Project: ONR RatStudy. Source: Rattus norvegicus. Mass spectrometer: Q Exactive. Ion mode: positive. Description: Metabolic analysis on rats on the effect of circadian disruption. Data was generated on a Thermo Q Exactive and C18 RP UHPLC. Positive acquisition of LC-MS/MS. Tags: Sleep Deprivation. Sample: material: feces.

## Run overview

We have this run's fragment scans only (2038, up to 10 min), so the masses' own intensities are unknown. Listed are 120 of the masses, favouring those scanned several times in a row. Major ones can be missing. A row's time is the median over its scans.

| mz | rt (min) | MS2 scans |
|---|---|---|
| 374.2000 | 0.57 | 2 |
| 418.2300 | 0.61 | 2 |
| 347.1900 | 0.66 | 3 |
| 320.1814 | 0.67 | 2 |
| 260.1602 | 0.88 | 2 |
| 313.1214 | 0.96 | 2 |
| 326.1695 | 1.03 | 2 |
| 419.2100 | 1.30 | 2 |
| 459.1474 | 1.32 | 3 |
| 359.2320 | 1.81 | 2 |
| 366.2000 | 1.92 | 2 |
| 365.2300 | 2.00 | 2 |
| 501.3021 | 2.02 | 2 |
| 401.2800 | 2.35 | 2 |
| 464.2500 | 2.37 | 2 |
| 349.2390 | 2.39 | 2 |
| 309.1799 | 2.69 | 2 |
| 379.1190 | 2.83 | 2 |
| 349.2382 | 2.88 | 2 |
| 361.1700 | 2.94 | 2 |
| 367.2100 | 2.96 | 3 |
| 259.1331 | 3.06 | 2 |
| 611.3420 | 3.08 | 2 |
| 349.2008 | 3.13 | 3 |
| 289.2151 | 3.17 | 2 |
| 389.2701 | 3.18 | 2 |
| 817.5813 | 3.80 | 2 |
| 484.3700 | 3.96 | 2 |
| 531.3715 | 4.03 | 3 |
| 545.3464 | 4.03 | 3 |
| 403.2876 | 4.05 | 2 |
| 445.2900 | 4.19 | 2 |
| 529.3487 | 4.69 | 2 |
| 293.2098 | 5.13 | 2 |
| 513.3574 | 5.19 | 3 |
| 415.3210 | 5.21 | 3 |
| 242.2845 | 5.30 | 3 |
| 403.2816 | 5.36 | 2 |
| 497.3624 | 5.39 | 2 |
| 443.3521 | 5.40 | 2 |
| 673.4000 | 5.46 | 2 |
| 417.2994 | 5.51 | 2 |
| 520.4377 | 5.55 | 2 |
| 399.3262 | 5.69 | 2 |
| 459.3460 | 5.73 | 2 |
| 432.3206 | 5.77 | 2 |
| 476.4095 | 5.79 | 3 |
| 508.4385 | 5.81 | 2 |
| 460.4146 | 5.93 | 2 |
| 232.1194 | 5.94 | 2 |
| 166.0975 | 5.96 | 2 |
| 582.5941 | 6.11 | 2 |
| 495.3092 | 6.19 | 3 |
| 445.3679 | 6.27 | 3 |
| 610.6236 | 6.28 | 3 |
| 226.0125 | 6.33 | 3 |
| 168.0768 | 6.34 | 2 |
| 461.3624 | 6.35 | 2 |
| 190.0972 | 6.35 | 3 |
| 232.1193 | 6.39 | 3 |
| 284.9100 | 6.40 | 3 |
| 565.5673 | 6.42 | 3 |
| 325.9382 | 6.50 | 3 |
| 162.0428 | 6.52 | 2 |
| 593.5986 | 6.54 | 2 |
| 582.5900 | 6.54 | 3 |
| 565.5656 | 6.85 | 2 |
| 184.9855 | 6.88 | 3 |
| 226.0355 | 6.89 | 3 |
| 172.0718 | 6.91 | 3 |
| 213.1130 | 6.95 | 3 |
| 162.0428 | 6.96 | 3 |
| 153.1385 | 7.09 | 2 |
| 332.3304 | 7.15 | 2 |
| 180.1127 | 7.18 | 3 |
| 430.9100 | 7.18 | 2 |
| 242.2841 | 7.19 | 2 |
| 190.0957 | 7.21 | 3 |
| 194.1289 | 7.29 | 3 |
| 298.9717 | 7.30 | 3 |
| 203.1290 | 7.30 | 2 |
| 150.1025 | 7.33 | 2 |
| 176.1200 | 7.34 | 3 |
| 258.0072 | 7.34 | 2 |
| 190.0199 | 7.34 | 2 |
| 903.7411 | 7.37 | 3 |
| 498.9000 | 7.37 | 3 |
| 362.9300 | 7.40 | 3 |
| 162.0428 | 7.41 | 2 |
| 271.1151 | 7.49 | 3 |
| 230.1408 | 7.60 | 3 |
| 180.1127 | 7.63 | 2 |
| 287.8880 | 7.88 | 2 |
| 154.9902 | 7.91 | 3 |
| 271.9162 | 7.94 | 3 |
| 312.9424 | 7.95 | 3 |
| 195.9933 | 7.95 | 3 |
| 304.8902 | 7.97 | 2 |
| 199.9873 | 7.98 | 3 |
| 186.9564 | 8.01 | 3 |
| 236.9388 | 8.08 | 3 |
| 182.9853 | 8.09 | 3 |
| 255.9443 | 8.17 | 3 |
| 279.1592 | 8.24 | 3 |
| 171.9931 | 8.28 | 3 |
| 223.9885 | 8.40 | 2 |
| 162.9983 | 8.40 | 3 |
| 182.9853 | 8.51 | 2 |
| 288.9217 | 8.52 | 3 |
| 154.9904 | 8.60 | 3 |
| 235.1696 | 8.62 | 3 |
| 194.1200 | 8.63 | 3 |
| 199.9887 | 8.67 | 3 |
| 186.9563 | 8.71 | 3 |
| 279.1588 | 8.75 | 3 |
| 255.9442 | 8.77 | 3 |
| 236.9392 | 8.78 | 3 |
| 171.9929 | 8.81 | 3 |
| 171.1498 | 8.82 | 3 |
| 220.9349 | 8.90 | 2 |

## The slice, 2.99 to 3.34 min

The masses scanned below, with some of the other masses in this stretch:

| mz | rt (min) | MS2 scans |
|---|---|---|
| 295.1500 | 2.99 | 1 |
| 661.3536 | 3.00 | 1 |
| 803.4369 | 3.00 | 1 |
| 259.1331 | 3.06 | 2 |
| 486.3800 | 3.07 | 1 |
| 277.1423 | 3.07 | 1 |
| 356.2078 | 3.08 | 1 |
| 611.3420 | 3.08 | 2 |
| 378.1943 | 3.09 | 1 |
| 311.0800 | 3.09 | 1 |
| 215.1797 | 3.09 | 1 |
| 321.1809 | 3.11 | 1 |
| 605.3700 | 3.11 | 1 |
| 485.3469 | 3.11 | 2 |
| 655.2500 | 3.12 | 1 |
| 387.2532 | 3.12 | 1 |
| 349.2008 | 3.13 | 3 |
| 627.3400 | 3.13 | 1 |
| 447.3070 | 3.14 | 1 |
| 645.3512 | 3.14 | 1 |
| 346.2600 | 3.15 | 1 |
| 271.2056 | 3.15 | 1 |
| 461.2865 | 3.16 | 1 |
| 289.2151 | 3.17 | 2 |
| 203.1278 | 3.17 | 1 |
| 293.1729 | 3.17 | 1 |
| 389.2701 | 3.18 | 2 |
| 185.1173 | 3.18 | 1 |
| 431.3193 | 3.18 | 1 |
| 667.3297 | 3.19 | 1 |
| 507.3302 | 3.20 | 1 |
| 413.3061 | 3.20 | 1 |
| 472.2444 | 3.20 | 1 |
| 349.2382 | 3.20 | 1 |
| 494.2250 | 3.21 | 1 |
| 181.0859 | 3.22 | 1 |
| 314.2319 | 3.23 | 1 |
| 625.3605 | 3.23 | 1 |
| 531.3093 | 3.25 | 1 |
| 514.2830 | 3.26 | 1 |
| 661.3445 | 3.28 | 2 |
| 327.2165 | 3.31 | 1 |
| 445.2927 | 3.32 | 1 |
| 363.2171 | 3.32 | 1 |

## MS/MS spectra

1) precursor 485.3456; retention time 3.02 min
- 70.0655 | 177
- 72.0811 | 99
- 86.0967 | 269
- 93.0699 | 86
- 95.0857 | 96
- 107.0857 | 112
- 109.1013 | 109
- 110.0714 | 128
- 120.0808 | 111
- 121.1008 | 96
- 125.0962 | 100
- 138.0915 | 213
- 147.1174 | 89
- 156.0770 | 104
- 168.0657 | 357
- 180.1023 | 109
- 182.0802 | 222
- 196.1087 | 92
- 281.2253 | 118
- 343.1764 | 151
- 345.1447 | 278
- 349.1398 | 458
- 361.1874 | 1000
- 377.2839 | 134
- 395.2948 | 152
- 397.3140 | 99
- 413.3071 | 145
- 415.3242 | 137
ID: By mass alone: 147.1174 C11H15+, 121.1008 C9H13+, 120.0808 C8H10N+, 109.1013 C8H13+, 107.0857 C8H11+, 95.0857 C7H11+, 93.0699 C7H9+, 86.0967 C5H12N+, 72.0811 C4H10N+, 70.0655 C4H8N+. Possible markers: 86.0967 (leucine or isoleucine immonium), 70.0655 (proline immonium). No confident formula. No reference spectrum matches.

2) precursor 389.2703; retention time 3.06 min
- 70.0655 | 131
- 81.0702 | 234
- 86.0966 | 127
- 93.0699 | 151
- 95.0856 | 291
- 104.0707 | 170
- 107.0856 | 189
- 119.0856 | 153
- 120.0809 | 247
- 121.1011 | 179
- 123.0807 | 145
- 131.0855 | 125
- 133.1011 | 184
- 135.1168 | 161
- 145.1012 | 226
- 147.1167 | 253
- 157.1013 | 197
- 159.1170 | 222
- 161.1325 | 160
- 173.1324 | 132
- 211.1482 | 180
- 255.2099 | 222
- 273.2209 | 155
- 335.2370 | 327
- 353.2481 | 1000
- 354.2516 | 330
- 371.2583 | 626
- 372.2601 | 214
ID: Mass differences fit 2 H2O to 353.2481. By mass alone: 173.1324 C13H17+, 161.1325 C12H17+, 159.1170 C12H15+, 157.1013 C12H13+, 147.1167 C11H15+, 145.1012 C11H13+, 135.1168 C10H15+, 133.1011 C10H13+, 131.0855 C10H11+, 121.1011 C9H13+, 120.0809 C8H10N+, 119.0856 C9H11+, 107.0856 C8H11+, 104.0707 C4H10NO2+, 95.0856 C7H11+, 93.0699 C7H9+, 86.0966 C5H12N+, 81.0702 C6H9+, 70.0655 C4H8N+. Possible markers: 120.0809 (phenylalanine immonium). No confident formula. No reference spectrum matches.

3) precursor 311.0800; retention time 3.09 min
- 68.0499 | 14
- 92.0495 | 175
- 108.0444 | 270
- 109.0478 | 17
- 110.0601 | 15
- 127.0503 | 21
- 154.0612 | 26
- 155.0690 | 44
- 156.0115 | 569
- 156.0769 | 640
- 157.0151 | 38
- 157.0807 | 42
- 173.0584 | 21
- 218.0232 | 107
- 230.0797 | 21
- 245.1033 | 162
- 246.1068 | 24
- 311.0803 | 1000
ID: Level 2: Sulfadimethoxine | C12H14N4O4S | [M+H]+ | COc1cc(NS(=O)(=O)c2ccc(N)cc2)nc(OC)n1 Alternative with the same formula: Sulfadoxine (COc1ncnc(NS(=O)(=O)c2ccc(N)cc2)c1OC).
Peaks:
  92.0495 C6H6N+
  108.0444 C6H6NO+
  110.0601 C6H8NO+
  127.0503 C5H7N2O2+
  154.0612 C6H8N3O2+
  156.0115 C6H6NO2S+
  156.0769 C6H10N3O2+
  218.0232 C6H8N3O4S+ (C6H7N lost)
  245.1033 C12H13N4O2+ (H2O2S lost)
  311.0803 precursor

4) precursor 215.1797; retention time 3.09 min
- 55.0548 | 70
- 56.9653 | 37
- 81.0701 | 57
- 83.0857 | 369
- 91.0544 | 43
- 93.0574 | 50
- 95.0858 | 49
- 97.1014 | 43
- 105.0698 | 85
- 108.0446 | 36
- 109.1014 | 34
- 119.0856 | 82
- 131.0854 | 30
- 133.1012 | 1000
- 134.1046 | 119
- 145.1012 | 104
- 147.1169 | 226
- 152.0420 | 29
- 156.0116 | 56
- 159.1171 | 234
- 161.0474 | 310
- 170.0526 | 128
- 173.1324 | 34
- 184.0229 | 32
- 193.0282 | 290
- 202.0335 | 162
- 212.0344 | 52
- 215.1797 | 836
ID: The ion is C16H23+.
Peaks:
  55.0548 C4H7+
  81.0701 C6H9+
  83.0857 C6H11+
  91.0544 C7H7+
  95.0858 C7H11+
  97.1014 C7H13+
  105.0698 C8H9+
  119.0856 C9H11+ (C7H12 lost)
  133.1012 C10H13+ (C6H10 lost)
  145.1012 C11H13+ (C5H10 lost)
  147.1169 C11H15+ (C5H8 lost)
  159.1171 C12H15+ (C4H8 lost)
  215.1797 precursor

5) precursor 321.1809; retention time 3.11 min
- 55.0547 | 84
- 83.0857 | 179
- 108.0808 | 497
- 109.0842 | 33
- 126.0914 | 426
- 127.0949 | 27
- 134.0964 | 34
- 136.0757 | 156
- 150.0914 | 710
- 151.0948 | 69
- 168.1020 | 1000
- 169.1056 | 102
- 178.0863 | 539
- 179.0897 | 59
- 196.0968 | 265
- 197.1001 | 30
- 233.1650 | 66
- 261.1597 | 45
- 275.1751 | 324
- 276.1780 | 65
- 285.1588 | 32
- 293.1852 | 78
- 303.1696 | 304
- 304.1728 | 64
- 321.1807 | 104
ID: Likely formula C17H24N2O4 ([M+H]+, ion C17H25N2O4+).
Peaks:
  55.0547 C4H7+
  83.0857 C6H11+
  108.0808 C7H10N+
  126.0914 C7H12NO+
  136.0757 C8H10NO+
  150.0914 C9H12NO+
  168.1020 C9H14NO2+
  178.0863 C10H12NO2+
  196.0968 C10H14NO3+
  233.1650 C14H21N2O+ (C3H4O3 lost)
  261.1597 C15H21N2O2+ (C2H4O2 lost)
  275.1751 C16H23N2O2+ (CH2O2 lost)
  293.1852 C16H25N2O3+ (CO lost)
  303.1696 C17H23N2O3+ (H2O lost)
  321.1807 precursor

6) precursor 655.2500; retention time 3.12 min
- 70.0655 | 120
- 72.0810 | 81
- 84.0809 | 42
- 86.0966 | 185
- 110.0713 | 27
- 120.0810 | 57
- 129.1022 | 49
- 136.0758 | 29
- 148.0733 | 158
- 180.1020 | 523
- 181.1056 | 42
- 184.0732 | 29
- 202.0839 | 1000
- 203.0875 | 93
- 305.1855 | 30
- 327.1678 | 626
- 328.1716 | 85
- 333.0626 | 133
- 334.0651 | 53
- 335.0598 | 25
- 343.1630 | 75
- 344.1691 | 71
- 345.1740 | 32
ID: By mass alone: 120.0810 C8H10N+, 86.0966 C5H12N+, 72.0810 C4H10N+, 70.0655 C4H8N+. No confident formula. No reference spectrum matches.

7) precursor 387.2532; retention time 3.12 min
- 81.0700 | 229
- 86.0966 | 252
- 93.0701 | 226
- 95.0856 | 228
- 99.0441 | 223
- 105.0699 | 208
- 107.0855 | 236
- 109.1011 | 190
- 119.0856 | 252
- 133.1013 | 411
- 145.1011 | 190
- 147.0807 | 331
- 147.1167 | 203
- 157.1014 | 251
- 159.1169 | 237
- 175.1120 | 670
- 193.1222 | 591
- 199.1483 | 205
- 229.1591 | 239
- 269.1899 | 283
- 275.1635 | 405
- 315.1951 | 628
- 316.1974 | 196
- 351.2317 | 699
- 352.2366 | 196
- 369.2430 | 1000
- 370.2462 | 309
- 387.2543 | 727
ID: Formula only (level 4): ion C24H35O4+; adduct uncertain.
Peaks:
  81.0700 C6H9+
  93.0701 C7H9+
  95.0856 C7H11+
  99.0441 C5H7O2+
  105.0699 C8H9+
  107.0855 C8H11+
  109.1011 C8H13+
  119.0856 C9H11+
  133.1013 C10H13+
  145.1011 C11H13+
  147.0807 C10H11O+
  147.1167 C11H15+
  157.1014 C12H13+
  159.1169 C12H15+
  175.1120 C12H15O+
  193.1222 C12H17O2+
  199.1483 C15H19+
  229.1591 C16H21O+
  269.1899 C19H25O+
  275.1635 C17H23O3+
  315.1951 C20H27O3+ (C4H8O lost)
  351.2317 C24H31O2+ (2 H2O lost)
  369.2430 C24H33O3+ (H2O lost)
  387.2543 precursor

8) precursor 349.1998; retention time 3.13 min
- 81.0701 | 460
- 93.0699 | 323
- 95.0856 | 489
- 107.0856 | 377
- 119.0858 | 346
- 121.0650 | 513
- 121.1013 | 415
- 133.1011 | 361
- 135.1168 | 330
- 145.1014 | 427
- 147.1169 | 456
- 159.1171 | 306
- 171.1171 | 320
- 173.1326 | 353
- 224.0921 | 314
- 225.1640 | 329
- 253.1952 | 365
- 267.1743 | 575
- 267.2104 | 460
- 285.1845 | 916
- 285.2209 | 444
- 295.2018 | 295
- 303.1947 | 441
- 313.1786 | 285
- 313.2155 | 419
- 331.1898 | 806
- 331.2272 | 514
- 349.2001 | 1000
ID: The ion is C20H29O5+.
Peaks:
  81.0701 C6H9+
  93.0699 C7H9+
  95.0856 C7H11+
  107.0856 C8H11+
  119.0858 C9H11+
  121.0650 C8H9O+
  121.1013 C9H13+
  133.1011 C10H13+
  135.1168 C10H15+
  145.1014 C11H13+
  147.1169 C11H15+
  159.1171 C12H15+
  171.1171 C13H15+
  173.1326 C13H17+
  225.1640 C17H21+
  253.1952 C19H25+ (CH4O5 lost)
  267.1743 C19H23O+
  285.1845 C19H25O2+ (CH2O2 + H2O lost)
  303.1947 C19H27O3+ (CH2O2 lost)
  313.1786 C20H25O3+ (2 H2O lost)
  331.1898 C20H27O4+ (H2O lost)
  349.2001 precursor

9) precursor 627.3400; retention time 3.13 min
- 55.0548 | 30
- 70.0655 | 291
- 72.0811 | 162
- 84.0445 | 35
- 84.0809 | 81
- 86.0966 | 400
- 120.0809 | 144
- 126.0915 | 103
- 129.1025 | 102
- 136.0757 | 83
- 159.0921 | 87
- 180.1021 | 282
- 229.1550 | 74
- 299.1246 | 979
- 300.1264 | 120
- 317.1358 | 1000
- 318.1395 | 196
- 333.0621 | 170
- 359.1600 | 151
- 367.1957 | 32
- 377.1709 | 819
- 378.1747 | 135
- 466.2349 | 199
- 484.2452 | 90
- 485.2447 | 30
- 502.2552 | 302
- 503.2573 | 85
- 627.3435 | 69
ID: Likely formula C33H46N4O8 ([M+H]+, ion C33H47N4O8+).
Peaks:
  70.0655 C4H8N+
  72.0811 C4H10N+
  84.0809 C5H10N+
  86.0966 C5H12N+
  120.0809 C8H10N+
  126.0915 C7H12NO+
  129.1025 C6H13N2O+
  136.0757 C8H10NO+
  159.0921 C10H11N2+
  180.1021 C10H14NO2+
  229.1550 C11H21N2O3+
  299.1246 C13H19N2O6+
  317.1358 C13H21N2O7+
  359.1600 C19H23N2O5+
  377.1709 C19H25N2O6+
  466.2349 C26H32N3O5+
  484.2452 C26H34N3O6+
  502.2552 C26H36N3O7+
  627.3435 precursor

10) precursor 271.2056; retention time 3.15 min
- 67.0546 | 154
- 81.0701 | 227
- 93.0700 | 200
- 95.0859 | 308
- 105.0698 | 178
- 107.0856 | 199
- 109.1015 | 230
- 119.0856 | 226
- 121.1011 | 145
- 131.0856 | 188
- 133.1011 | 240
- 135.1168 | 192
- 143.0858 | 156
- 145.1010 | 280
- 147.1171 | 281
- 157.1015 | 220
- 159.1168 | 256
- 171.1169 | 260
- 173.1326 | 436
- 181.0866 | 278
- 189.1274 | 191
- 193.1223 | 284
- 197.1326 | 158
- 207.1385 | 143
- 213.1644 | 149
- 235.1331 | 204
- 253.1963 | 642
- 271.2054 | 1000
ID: The ion is C19H27O+.
Peaks:
  67.0546 C5H7+
  81.0701 C6H9+
  93.0700 C7H9+
  95.0859 C7H11+
  105.0698 C8H9+
  107.0856 C8H11+
  109.1015 C8H13+
  119.0856 C9H11+
  121.1011 C9H13+
  131.0856 C10H11+
  133.1011 C10H13+
  135.1168 C10H15+
  143.0858 C11H11+
  145.1010 C11H13+
  147.1171 C11H15+
  157.1015 C12H13+
  159.1168 C12H15+
  171.1169 C13H15+
  173.1326 C13H17+ (C6H10O lost)
  189.1274 C13H17O+ (C6H10 lost)
  197.1326 C15H17+ (C4H10O lost)
  213.1644 C16H21+ (C3H6O lost)
  253.1963 C19H25+ (H2O lost)
  271.2054 precursor

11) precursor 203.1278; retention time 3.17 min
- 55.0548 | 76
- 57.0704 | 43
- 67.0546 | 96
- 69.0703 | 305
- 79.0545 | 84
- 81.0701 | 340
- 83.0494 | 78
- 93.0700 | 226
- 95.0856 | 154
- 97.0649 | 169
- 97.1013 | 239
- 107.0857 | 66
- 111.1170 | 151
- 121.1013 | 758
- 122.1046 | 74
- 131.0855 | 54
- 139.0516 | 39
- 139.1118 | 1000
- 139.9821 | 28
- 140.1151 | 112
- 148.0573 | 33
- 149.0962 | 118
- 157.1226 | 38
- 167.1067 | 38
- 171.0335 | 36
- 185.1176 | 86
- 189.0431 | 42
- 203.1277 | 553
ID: [M+H]+ of Sebacic acid (C10H18O4); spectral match. C(CCCCCC(=O)O)CCC(=O)O.
Peaks:
  55.0548 C4H7+
  67.0546 C5H7+
  69.0703 C5H9+
  79.0545 C6H7+
  81.0701 C6H9+
  83.0494 C5H7O+
  93.0700 C7H9+
  95.0856 C7H11+
  97.0649 C6H9O+
  97.1013 C7H13+
  107.0857 C8H11+
  111.1170 C8H15+ (C2H4O4 lost)
  121.1013 C9H13+
  131.0855 C10H11+
  139.1118 C9H15O+ (CH2O2 + H2O lost)
  149.0962 C10H13O+ (3 H2O lost)
  203.1277 precursor

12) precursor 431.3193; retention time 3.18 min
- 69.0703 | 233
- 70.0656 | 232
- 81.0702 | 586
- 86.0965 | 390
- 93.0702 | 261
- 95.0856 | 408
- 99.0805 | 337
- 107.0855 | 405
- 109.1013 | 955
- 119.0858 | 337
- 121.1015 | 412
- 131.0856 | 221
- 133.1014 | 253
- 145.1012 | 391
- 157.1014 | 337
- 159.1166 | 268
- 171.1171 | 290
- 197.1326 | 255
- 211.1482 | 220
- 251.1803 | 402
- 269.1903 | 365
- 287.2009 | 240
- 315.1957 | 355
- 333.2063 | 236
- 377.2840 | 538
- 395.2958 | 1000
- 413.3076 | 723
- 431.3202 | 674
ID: Mass differences fit H2O to 413.3076. By mass alone: 171.1171 C13H15+, 159.1166 C12H15+, 157.1014 C12H13+, 145.1012 C11H13+, 133.1014 C10H13+, 131.0856 C10H11+, 121.1015 C9H13+, 119.0858 C9H11+, 109.1013 C8H13+, 107.0855 C8H11+, 95.0856 C7H11+, 93.0702 C7H9+, 86.0965 C5H12N+, 81.0702 C6H9+, 70.0656 C4H8N+, 69.0703 C5H9+. Possible markers: 86.0965 (leucine or isoleucine immonium), 70.0656 (proline immonium). No confident formula. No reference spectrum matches.

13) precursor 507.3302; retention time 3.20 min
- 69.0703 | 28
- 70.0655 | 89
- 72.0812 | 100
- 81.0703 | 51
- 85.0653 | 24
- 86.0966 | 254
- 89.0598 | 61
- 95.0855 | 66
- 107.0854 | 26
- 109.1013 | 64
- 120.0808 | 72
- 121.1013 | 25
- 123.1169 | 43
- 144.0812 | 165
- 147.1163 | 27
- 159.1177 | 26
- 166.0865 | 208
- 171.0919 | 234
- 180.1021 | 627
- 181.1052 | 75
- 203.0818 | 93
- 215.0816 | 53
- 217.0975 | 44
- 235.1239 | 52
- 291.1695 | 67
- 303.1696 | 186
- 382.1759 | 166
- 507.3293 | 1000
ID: By mass alone: 171.0919 C11H11N2+, 144.0812 C10H10N+, 123.1169 C9H15+, 120.0808 C8H10N+, 109.1013 C8H13+, 95.0855 C7H11+, 89.0598 C4H9O2+, 86.0966 C5H12N+, 81.0703 C6H9+, 72.0812 C4H10N+, 70.0655 C4H8N+. Possible markers: 86.0966 (leucine or isoleucine immonium). No confident formula. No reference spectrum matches.

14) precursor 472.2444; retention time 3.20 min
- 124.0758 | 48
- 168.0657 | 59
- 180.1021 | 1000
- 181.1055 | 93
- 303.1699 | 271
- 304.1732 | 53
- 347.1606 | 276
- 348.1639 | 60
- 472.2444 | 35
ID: Best ion formula, uncertain: C25H34N3O6+. This ion alone may not settle the call.
Peaks:
  124.0758 C7H10NO+
  168.0657 C8H10NO3+
  180.1021 C10H14NO2+
  303.1699 C17H23N2O3+
  347.1606 C18H23N2O5+
  472.2444 precursor

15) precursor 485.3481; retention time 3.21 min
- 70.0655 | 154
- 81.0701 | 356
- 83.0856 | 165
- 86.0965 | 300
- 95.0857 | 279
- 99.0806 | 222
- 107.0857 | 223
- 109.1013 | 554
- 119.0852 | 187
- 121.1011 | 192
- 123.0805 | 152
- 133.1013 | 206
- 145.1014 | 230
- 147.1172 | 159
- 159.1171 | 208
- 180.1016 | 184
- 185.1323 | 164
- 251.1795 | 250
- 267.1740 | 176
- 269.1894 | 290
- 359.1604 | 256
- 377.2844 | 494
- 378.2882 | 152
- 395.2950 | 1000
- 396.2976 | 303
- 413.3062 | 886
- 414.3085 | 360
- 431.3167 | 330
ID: Mass differences fit 3 H2O to 431.3167. By mass alone: 159.1171 C12H15+, 147.1172 C11H15+, 145.1014 C11H13+, 133.1013 C10H13+, 121.1011 C9H13+, 119.0852 C9H11+, 109.1013 C8H13+, 107.0857 C8H11+, 95.0857 C7H11+, 86.0965 C5H12N+, 83.0856 C6H11+, 81.0701 C6H9+, 70.0655 C4H8N+. Possible markers: 86.0965 (leucine or isoleucine immonium), 70.0655 (proline immonium). No confident formula. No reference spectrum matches.

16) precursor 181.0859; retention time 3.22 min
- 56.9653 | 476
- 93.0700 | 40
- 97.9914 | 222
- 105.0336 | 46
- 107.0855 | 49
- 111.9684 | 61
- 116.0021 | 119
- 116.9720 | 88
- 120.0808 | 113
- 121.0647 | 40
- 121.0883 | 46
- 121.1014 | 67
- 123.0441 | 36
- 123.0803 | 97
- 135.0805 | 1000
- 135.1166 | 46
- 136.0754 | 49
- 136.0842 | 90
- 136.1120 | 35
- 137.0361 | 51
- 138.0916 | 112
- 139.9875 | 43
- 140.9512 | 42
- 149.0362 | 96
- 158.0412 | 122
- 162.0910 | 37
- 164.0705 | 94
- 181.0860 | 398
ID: Mass differences fit CH2O2 to 135.0805. By mass alone: 121.1014 C9H13+, 120.0808 C8H10N+. No confident formula. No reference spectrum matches.

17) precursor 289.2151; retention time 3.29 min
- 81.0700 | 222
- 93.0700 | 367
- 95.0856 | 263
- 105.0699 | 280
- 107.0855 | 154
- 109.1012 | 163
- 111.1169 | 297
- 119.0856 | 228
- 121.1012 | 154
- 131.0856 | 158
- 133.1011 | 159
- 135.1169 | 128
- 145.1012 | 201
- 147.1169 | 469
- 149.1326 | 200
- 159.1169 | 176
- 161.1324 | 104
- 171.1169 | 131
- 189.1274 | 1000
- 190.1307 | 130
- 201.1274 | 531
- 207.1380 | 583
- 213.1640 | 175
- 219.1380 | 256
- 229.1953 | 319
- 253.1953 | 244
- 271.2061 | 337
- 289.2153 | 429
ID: The ion is C19H29O2+.
Peaks:
  81.0700 C6H9+
  93.0700 C7H9+
  95.0856 C7H11+
  105.0699 C8H9+
  107.0855 C8H11+
  109.1012 C8H13+
  111.1169 C8H15+
  119.0856 C9H11+
  121.1012 C9H13+
  131.0856 C10H11+
  133.1011 C10H13+
  135.1169 C10H15+
  145.1012 C11H13+
  147.1169 C11H15+
  149.1326 C11H17+
  159.1169 C12H15+
  161.1324 C12H17+
  171.1169 C13H15+
  189.1274 C13H17O+
  201.1274 C14H17O+ (C5H12O lost)
  207.1380 C13H19O2+ (C6H10 lost)
  213.1640 C16H21+ (C3H8O2 lost)
  219.1380 C14H19O2+ (C5H10 lost)
  229.1953 C17H25+ (C2H4O2 lost)
  253.1953 C19H25+ (2 H2O lost)
  271.2061 C19H27O+ (H2O lost)
  289.2153 precursor

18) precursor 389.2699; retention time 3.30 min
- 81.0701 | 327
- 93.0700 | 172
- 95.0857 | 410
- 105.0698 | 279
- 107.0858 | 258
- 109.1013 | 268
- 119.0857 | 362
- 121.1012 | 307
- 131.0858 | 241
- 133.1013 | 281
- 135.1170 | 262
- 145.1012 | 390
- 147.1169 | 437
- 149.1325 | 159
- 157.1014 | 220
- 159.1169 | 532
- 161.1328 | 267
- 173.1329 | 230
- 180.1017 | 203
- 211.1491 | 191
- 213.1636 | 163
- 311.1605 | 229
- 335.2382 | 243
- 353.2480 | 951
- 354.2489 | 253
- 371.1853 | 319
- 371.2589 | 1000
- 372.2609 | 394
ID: The ion is C24H37O4+.
Peaks:
  81.0701 C6H9+
  93.0700 C7H9+
  95.0857 C7H11+
  105.0698 C8H9+
  107.0858 C8H11+
  109.1013 C8H13+
  119.0857 C9H11+
  121.1012 C9H13+
  131.0858 C10H11+
  133.1013 C10H13+
  135.1170 C10H15+
  145.1012 C11H13+
  147.1169 C11H15+
  149.1325 C11H17+
  157.1014 C12H13+
  159.1169 C12H15+
  161.1328 C12H17+
  173.1329 C13H17+
  211.1491 C16H19+
  213.1636 C16H21+
  335.2382 C24H31O+ (3 H2O lost)
  353.2480 C24H33O2+ (2 H2O lost)
  371.2589 C24H35O3+ (H2O lost)

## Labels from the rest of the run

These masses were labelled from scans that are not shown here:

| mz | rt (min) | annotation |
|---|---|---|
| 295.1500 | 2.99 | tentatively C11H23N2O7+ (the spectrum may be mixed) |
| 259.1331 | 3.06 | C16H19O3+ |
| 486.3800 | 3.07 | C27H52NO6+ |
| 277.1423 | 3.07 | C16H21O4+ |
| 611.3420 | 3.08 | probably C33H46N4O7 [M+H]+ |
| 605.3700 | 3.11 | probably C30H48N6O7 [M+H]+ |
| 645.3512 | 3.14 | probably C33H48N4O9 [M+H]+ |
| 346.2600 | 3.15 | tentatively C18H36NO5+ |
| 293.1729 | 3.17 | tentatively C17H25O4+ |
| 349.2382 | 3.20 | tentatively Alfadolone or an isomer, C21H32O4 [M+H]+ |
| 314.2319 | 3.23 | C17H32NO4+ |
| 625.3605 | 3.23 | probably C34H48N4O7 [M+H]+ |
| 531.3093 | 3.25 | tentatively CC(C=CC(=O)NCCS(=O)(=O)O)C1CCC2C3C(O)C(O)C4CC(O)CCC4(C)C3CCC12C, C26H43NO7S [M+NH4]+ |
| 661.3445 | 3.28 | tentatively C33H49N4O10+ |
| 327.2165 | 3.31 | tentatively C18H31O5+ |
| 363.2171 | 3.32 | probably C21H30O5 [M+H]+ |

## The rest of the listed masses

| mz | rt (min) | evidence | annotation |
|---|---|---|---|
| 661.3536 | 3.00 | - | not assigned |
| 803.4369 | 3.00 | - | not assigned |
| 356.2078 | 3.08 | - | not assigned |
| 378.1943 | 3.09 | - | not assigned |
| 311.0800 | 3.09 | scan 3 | putatively Sulfadimethoxine or an isomer, C12H14N4O4S [M+H]+, often an added standard |
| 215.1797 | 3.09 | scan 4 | C16H23+ |
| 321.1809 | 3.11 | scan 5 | probably C17H24N2O4 [M+H]+ |
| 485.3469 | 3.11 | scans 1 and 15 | not assigned |
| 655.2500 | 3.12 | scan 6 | not assigned |
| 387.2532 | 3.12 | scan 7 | C24H35O4+ |
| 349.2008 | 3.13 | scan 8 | C20H29O5+ |
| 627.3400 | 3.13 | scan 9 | probably C33H46N4O8 [M+H]+ |
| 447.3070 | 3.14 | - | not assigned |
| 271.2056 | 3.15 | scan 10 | C19H27O+ |
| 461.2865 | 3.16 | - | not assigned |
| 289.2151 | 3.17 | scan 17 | C19H29O2+ |
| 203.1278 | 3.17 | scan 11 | putatively Sebacic acid, C10H18O4 [M+H]+ |
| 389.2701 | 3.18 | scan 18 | C24H37O4+ |
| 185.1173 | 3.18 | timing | probably [M+H-H2O]+ of the molecule that gives 203.1278 (putatively Sebacic acid) |
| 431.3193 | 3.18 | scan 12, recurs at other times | not assigned (perhaps background, or a peak's tail) |
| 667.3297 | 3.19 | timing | probably [M+Na]+ of the molecule that gives 645.3512 (C33H48N4O9) |
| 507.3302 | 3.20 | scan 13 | not assigned |
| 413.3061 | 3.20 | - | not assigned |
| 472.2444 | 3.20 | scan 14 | tentatively C25H34N3O6+ |
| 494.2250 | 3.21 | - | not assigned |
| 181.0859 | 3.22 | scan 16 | not assigned |
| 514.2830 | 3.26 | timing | probably [M+H]+ of the molecule that gives 531.3093 (C26H43NO7S) |
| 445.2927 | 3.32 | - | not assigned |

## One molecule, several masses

- At 3.14 min, 2 masses probably come from one molecule, C33H48N4O9: 645.3512 [M+H]+ and 667.3297 [M+Na]+.
- At 3.17 min, 2 masses probably come from one molecule, putatively Sebacic acid (C10H18O4): 203.1278 [M+H]+ and 185.1173 [M+H-H2O]+.
- At 3.25 min, 2 masses probably come from one molecule, tentatively CC(C=CC(=O)NCCS(=O)(=O)O)C1CCC2C3C(O)C(O)C4CC(O)CCC4(C)C3CCC12C (C26H43NO7S): 531.3093 [M+NH4]+ and 514.2830 [M+H]+.